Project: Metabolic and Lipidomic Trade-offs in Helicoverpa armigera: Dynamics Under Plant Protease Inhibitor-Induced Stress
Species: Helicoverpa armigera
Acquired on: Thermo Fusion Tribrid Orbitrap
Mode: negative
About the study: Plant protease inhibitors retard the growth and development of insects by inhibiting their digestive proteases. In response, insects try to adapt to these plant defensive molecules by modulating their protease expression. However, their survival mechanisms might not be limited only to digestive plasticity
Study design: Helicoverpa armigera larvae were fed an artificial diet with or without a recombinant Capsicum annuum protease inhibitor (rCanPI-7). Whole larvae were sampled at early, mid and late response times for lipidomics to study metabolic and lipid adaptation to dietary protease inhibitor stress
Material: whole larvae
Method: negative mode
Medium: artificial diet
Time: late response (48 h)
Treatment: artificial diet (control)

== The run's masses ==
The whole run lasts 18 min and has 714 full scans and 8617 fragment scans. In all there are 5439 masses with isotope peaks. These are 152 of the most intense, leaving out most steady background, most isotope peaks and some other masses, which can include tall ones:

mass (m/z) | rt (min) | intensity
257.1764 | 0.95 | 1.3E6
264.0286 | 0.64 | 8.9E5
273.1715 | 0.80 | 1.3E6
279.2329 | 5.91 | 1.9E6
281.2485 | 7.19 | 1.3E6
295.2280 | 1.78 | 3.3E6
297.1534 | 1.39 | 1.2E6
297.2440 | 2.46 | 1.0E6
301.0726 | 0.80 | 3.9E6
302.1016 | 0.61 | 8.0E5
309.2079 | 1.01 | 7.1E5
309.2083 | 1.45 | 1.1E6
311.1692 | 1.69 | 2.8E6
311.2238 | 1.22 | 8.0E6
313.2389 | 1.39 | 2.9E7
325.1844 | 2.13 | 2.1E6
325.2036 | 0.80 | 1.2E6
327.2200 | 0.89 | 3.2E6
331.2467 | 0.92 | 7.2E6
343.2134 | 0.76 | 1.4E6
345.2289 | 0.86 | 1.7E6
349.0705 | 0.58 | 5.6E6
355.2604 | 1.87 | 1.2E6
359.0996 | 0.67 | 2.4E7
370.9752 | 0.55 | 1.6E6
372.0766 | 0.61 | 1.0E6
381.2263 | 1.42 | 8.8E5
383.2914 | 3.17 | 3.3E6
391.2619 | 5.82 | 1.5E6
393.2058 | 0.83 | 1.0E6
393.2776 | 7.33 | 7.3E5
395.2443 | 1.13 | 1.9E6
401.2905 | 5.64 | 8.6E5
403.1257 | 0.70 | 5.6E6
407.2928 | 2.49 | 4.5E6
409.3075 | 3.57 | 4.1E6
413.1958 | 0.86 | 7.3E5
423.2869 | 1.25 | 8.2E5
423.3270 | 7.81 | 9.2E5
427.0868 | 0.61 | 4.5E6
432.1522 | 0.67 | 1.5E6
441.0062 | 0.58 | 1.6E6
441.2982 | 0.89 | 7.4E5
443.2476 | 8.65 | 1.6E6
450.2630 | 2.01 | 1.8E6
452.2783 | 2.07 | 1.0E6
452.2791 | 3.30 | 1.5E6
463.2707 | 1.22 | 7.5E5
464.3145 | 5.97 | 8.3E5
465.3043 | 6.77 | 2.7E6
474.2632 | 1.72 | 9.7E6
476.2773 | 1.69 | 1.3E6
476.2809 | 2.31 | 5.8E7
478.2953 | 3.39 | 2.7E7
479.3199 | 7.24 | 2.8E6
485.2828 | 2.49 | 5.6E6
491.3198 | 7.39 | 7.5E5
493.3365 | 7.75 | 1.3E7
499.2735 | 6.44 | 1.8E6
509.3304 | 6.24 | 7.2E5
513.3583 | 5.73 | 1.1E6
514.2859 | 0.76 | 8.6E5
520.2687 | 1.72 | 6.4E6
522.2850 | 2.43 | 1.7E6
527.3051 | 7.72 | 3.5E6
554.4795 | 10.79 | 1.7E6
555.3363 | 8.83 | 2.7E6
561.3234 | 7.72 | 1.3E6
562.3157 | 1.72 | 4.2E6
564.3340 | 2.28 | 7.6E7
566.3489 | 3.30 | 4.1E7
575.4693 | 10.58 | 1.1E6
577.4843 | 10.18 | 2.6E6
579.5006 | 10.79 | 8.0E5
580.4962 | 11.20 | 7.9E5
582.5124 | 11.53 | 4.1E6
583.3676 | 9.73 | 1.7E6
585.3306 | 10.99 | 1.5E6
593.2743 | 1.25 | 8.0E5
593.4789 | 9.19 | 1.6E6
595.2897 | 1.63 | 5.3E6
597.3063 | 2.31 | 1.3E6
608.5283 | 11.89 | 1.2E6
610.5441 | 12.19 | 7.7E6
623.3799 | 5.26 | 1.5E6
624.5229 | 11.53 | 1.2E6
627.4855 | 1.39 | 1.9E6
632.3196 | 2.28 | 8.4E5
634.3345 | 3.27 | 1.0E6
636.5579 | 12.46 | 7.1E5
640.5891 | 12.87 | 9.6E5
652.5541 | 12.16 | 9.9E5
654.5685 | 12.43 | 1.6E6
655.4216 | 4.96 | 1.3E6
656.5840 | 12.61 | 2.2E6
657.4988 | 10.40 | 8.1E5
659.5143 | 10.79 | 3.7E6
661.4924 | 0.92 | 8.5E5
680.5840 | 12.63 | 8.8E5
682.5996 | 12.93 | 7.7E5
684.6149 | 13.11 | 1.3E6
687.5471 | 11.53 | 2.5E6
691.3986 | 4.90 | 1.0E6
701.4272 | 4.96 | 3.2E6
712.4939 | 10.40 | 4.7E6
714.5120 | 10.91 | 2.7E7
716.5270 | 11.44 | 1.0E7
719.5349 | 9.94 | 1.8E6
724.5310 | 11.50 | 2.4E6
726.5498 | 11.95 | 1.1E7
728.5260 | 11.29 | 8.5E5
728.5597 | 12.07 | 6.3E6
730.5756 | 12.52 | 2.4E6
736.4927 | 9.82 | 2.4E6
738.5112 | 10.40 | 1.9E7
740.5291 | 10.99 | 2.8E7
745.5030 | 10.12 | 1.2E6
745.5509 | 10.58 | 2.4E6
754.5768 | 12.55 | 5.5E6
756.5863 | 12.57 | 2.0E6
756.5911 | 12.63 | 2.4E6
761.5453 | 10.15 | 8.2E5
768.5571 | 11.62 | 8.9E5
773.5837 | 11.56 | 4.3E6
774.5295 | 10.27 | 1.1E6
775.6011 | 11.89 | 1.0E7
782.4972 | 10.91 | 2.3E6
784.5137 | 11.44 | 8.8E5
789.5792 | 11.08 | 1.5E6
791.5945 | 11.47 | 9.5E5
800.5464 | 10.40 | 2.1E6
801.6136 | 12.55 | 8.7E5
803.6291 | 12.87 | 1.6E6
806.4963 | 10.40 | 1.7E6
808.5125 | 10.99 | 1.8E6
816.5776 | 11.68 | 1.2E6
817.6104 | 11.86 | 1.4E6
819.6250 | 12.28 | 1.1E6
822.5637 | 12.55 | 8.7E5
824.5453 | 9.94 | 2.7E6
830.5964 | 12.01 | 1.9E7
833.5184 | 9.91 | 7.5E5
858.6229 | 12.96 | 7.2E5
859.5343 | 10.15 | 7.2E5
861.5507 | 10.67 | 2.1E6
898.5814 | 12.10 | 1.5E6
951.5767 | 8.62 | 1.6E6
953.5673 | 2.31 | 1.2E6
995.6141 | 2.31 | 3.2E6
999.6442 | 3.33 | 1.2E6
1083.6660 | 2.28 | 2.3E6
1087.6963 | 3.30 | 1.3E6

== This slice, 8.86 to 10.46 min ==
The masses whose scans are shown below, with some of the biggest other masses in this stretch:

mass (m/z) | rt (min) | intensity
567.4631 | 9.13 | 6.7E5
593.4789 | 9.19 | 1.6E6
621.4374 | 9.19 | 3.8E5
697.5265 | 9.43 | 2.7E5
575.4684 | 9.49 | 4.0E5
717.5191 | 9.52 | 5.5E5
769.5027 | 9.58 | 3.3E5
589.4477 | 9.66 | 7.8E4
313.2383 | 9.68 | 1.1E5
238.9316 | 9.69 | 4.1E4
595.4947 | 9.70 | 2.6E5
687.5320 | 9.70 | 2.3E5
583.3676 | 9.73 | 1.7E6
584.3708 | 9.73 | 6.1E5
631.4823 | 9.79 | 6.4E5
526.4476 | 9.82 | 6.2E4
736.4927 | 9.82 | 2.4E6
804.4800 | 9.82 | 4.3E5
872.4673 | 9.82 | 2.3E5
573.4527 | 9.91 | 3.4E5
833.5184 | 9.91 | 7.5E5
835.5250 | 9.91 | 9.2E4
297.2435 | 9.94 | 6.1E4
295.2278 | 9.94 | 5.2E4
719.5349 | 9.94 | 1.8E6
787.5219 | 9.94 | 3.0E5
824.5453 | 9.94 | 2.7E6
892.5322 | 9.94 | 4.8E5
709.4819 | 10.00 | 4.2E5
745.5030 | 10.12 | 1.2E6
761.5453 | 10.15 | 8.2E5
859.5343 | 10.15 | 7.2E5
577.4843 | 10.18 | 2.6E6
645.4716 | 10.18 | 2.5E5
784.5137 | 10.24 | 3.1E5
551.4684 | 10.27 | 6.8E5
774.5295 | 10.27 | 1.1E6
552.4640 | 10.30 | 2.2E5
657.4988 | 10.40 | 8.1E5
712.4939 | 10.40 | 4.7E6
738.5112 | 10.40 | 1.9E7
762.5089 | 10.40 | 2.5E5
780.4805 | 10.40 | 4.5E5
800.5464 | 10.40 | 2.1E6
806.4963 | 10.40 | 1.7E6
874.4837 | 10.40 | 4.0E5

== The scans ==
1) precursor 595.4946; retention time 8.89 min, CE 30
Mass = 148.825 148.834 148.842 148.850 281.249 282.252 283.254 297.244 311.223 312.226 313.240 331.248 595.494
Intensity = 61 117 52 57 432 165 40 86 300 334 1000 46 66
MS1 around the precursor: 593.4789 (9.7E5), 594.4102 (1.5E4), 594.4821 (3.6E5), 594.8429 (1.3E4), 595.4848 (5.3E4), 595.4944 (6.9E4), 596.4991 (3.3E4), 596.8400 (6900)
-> Composition C36H67O6-; not identified further. Estimated probability 0.93.
Peaks:
- 595.494 C36H67O6- (precursor)
- 331.248 C18H35O5-
- 313.240 C18H33O4-
- 311.223 C18H31O4-
- 297.244 C18H33O3-
- 281.249 C18H33O2-

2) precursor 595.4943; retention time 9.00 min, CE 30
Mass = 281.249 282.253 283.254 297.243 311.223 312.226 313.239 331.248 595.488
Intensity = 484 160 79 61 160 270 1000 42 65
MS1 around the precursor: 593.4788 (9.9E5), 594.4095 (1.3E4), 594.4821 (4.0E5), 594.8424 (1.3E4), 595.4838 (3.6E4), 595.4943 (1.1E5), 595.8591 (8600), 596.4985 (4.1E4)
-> Composition C36H67O6-; not identified further. Estimated probability 0.93.
Peaks:
- 595.488 C36H67O6- (precursor)
- 331.248 C18H35O5-
- 313.239 C18H33O4-
- 311.223 C18H31O4-
- 297.243 C18H33O3-
- 281.249 C18H33O2-

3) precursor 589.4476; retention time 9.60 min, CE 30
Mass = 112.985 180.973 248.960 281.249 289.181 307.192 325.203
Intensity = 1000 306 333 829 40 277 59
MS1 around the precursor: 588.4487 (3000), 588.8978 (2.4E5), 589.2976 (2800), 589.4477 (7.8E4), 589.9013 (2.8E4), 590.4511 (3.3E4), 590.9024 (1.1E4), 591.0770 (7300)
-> Composition C34H62NaO6-; not identified further. Another ion of the same compound would help confirm this. Estimated probability 0.95.
Peaks:
- 325.203 C18H29O5-
- 307.192 C18H27O4-
- 289.181 C18H25O3-
- 281.249 C18H33O2-
- 112.985 C2H2NaO4-

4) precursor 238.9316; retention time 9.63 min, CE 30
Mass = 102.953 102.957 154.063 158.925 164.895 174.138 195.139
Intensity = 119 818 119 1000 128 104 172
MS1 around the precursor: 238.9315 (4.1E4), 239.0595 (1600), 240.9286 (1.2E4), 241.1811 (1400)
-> Reads as inorganic or metal-containing ion. Estimated probability 0.65.

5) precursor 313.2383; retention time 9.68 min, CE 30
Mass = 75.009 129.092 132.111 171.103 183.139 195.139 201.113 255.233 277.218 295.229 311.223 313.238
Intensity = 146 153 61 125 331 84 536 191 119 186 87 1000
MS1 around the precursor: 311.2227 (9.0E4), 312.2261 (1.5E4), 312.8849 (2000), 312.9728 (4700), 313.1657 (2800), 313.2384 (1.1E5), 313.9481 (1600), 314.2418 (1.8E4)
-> Composition C18H33O4-; not identified further. Estimated probability 1.00. Likely class: Fatty Acyls. Possibly formed in the source.
Peaks:
- 313.238 C18H33O4- (precursor)
- 295.229 C18H31O3- loss of H2O
- 277.218 C18H29O2- loss of 2 H2O
- 255.233 C16H31O2- loss of C2H2O2
- 201.113 C10H17O4- loss of C8H16
- 195.139 C12H19O2- loss of C6H14O2
- 183.139 C11H19O2- loss of C7H14O2
- 171.103 C9H15O3- loss of C9H18O
- 129.092 C7H13O2- loss of C11H20O2
- 75.009 C2H3O3-

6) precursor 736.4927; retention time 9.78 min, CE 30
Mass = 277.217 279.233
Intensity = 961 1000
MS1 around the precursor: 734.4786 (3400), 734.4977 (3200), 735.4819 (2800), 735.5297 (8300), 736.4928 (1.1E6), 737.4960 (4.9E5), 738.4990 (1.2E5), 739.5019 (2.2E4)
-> Level 3: PE 18:2_18:3 | C41H72NO8P | [M-H]-.
Peaks:
- 279.233 C18H31O2-
- 277.217 C18H29O2-

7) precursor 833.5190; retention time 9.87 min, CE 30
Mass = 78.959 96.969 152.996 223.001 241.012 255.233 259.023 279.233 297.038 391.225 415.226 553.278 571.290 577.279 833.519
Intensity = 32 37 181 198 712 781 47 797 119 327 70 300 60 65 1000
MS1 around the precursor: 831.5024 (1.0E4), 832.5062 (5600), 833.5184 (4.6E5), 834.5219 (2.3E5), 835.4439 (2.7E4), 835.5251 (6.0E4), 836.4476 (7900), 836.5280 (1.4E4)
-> Level 3: PI 16:0_18:2 | C43H79O13P | [M-H]-.
Peaks:
- 833.519 C43H78O13P- (precursor)
- 577.279 C27H46O11P-
- 571.290 C25H48O12P-
- 553.278 C25H46O11P-
- 297.038 C9H14O9P-
- 279.233 C18H31O2-
- 259.023 C6H12O9P-
- 255.233 C16H31O2-
- 241.012 C6H10O8P-
- 223.001 C6H8O7P-
- 152.996 C3H6O5P-
- 96.969 H2O4P-
- 78.959 O3P-

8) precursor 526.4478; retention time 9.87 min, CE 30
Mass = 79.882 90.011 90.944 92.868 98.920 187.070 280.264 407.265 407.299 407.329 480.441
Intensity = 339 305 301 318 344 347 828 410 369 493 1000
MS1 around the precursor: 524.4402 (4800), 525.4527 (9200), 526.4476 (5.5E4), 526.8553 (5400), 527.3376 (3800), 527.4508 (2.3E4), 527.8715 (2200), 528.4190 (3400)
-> Ion formula probably C31H60NO5-. Some main peaks are unassigned, so the spectrum may be mixed.

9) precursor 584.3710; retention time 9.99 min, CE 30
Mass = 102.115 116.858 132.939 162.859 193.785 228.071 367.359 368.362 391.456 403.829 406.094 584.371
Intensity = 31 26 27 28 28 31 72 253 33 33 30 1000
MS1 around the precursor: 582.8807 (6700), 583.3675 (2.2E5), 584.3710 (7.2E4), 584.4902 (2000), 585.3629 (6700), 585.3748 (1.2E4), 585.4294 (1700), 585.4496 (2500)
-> Ion formula probably C32H55O7S-. What was isolated is the M+1 isotope of that ion.

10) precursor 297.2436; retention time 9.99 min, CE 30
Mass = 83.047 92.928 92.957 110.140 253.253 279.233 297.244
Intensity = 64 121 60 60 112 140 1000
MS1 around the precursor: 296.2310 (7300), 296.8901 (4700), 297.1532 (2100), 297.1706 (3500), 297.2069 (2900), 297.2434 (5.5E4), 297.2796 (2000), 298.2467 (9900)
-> Composition C18H33O3-; not identified further. Possibly formed in the source.

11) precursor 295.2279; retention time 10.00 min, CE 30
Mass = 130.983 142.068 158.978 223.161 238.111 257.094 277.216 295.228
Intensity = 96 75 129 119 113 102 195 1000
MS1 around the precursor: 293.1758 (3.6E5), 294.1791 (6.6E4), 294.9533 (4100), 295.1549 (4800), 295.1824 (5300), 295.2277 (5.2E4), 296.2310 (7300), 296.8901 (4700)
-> Composition C18H31O3-; not identified further. Possibly formed in the source.

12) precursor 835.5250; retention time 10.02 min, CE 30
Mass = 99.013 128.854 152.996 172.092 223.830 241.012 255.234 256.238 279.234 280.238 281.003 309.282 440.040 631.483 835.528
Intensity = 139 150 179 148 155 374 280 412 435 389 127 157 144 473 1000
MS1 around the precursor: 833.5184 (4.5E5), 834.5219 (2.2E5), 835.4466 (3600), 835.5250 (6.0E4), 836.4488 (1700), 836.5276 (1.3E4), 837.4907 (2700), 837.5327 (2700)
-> Likely the lipid PI 34:2 (C43H79O13P, [M-H]-). What was isolated is the M+2 isotope of that ion. Estimated probability 0.89.

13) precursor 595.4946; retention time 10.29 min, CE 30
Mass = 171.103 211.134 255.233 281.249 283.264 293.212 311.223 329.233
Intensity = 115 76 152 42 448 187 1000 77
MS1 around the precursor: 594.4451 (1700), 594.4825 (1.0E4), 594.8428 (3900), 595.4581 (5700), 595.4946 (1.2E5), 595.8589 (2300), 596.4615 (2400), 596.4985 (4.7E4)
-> Composition C36H67O6-; not identified further. Estimated probability 0.99. Likely class: Fatty Acyls.
Peaks:
- 329.233 C18H33O5-
- 311.223 C18H31O4-
- 293.212 C18H29O3-
- 283.264 C18H35O2-
- 281.249 C18H33O2-
- 255.233 C16H31O2-
- 211.134 C12H19O3-
- 171.103 C9H15O3-

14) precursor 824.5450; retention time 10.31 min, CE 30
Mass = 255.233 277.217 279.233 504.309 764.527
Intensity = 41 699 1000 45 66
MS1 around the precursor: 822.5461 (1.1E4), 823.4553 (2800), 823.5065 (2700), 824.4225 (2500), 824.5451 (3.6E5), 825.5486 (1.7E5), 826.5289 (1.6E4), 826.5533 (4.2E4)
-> Fragments are those of a phosphatidylcholine. Mass fits PC 18:2_18:3, C44H78NO8P, as [M+HCOO]-.
Peaks:
- 764.527 C43H75NO8P- loss of C2H4O2
- 504.309 C25H47NO7P-
- 279.233 C18H31O2-
- 277.217 C18H29O2-
- 255.233 C16H31O2-

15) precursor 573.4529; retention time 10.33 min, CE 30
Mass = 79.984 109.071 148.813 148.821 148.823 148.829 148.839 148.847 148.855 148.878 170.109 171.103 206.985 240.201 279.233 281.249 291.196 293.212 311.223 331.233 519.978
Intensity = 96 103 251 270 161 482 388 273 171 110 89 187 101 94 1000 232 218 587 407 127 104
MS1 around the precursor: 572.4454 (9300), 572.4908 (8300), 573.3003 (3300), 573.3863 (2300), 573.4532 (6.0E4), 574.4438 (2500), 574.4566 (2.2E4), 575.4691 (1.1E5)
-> Composition C36H61O5-; not identified further. This scan alone may not settle the call. Estimated probability 0.98.
Peaks:
- 311.223 C18H31O4-
- 293.212 C18H29O3-
- 291.196 C18H27O3-
- 281.249 C18H33O2-
- 279.233 C18H31O2-
- 171.103 C9H15O3-

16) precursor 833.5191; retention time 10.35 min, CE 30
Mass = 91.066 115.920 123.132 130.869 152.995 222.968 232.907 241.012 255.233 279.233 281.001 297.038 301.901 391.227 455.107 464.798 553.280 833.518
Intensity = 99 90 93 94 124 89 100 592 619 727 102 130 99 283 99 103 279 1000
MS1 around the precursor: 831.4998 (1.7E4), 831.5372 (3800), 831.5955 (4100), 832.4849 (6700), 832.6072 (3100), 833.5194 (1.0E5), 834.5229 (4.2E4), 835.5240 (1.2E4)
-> Fragments are those of a phosphatidylinositol. Mass fits PI 16:0_18:2, C43H79O13P, as [M-H]-.
Peaks:
- 833.518 C43H78O13P- (precursor)
- 553.280 C25H46O11P-
- 297.038 C9H14O9P-
- 279.233 C18H31O2-
- 255.233 C16H31O2-
- 241.012 C6H10O8P-
- 152.995 C3H6O5P-

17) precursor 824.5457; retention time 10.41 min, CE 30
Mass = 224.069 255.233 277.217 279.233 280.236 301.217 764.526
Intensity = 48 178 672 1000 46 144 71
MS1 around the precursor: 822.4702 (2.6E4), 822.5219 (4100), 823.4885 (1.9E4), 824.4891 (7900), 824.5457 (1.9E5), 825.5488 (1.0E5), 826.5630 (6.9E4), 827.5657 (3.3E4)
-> Lipid: PC 18:2_18:3 (C44H78NO8P, [M+HCOO]-). Chain lengths come from the fragments; sn-positions and double-bond positions are open.
Peaks:
- 764.526 C43H75NO8P- loss of C2H4O2
- 301.217 C20H29O2-
- 279.233 C18H31O2-
- 277.217 C18H29O2-
- 255.233 C16H31O2-
- 224.069 C7H15NO5P-

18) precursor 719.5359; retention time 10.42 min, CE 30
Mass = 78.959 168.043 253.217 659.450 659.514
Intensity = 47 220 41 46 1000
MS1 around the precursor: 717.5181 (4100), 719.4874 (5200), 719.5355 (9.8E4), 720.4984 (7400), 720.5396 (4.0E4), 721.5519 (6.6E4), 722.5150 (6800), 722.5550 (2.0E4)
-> [M+HCOO]- of SM 32:1;O2, C37H75N2O6P (rule-based lipid annotation).
Peaks:
- 659.514 C36H72N2O6P- loss of C2H4O2
- 253.217 C16H29O2-
- 168.043 C4H11NO4P-
- 78.959 O3P-

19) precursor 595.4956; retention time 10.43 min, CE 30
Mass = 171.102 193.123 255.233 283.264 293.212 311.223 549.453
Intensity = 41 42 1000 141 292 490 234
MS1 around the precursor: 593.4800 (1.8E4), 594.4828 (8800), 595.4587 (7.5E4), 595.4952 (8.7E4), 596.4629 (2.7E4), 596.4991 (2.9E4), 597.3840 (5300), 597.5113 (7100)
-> Ion formula probably C36H67O6-. Estimated probability 0.76.
Peaks:
- 549.453 C34H61O5- loss of C2H6O
- 311.223 C18H31O4-
- 293.212 C18H29O3-
- 283.264 C18H35O2-
- 255.233 C16H31O2-
- 193.123 C12H17O2-
- 171.102 C9H15O3-

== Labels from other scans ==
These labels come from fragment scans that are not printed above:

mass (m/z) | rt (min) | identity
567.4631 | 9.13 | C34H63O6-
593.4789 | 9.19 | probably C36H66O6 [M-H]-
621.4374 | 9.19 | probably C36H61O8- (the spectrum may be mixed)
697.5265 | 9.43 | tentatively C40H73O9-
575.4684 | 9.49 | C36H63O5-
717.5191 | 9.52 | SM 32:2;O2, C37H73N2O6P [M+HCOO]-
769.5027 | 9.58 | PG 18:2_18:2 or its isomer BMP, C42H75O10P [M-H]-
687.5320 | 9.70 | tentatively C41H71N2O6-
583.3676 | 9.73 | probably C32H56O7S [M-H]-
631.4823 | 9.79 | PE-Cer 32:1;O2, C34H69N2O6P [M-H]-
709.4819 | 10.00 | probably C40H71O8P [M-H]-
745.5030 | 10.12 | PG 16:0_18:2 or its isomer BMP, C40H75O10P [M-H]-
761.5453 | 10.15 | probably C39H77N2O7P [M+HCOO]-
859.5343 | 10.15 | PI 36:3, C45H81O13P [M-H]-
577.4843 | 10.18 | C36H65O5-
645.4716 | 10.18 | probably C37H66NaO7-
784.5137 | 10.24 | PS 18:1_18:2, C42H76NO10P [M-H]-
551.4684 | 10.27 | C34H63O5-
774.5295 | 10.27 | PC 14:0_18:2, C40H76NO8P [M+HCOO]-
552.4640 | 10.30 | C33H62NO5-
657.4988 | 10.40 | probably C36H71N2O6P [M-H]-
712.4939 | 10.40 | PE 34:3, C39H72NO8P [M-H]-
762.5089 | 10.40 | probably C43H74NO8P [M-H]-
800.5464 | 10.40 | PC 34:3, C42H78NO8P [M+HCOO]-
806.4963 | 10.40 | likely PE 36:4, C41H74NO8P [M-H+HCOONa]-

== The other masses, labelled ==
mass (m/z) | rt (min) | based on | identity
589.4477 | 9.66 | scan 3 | probably C34H62NaO6-
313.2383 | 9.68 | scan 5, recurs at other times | C18H33O4- (perhaps background, or a peak's tail)
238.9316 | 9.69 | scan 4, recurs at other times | probably an inorganic or metal-containing ion (perhaps background, or a peak's tail)
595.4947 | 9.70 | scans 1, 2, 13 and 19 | C36H67O6-
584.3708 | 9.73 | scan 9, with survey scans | probably an isotope peak of 583.3676
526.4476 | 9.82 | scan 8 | tentatively C31H60NO5- (the spectrum may be mixed)
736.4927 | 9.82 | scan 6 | PE 18:2_18:3, C41H72NO8P [M-H]-
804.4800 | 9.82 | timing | probably [M-H+HCOONa]- of the molecule that gives 736.4927 (PE 18:2_18:3)
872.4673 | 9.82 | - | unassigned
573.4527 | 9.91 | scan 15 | probably C36H61O5-
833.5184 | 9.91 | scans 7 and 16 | PI 16:0_18:2, C43H79O13P [M-H]-
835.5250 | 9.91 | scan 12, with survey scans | probably an isotope peak of 833.5184
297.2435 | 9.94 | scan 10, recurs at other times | probably C18H33O3- (perhaps background, or a peak's tail)
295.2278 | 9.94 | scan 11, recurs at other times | probably C18H31O3- (perhaps background, or a peak's tail)
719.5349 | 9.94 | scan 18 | SM 32:1;O2, C37H75N2O6P [M+HCOO]-
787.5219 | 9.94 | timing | probably [M+HCOO+HCOONa]- of the molecule that gives 719.5349 (SM 32:1;O2)
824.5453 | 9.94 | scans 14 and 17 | PC 18:2_18:3, C44H78NO8P [M+HCOO]-
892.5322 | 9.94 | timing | probably [M+HCOO+HCOONa]- of the molecule that gives 824.5453 (PC 18:2_18:3)
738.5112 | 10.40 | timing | probably [M-H]- of the molecule that gives 806.4963 (likely PE 36:4)
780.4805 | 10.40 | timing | probably [M-H+HCOONa]- of the molecule that gives 712.4939 (PE 34:3)
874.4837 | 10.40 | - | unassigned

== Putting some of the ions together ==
- At 9.82 min, 2 masses probably come from one molecule, PE 18:2_18:3 (C41H72NO8P): 736.4927 [M-H]- and 804.4800 [M-H+HCOONa]-.
- At 9.94 min, 2 masses probably come from one molecule, PC 18:2_18:3 (C44H78NO8P): 824.5453 [M+HCOO]- and 892.5322 [M+HCOO+HCOONa]-.
- At 9.94 min, 2 masses probably come from one molecule, SM 32:1;O2 (C37H75N2O6P): 719.5349 [M+HCOO]- and 787.5219 [M+HCOO+HCOONa]-.
- At 10.40 min, 2 masses probably come from one molecule, PE 34:3 (C39H72NO8P): 712.4939 [M-H]- and 780.4805 [M-H+HCOONa]-.
- At 10.40 min, 2 masses probably come from one molecule, likely PE 36:4 (C41H74NO8P): 806.4963 [M-H+HCOONa]- and 738.5112 [M-H]-.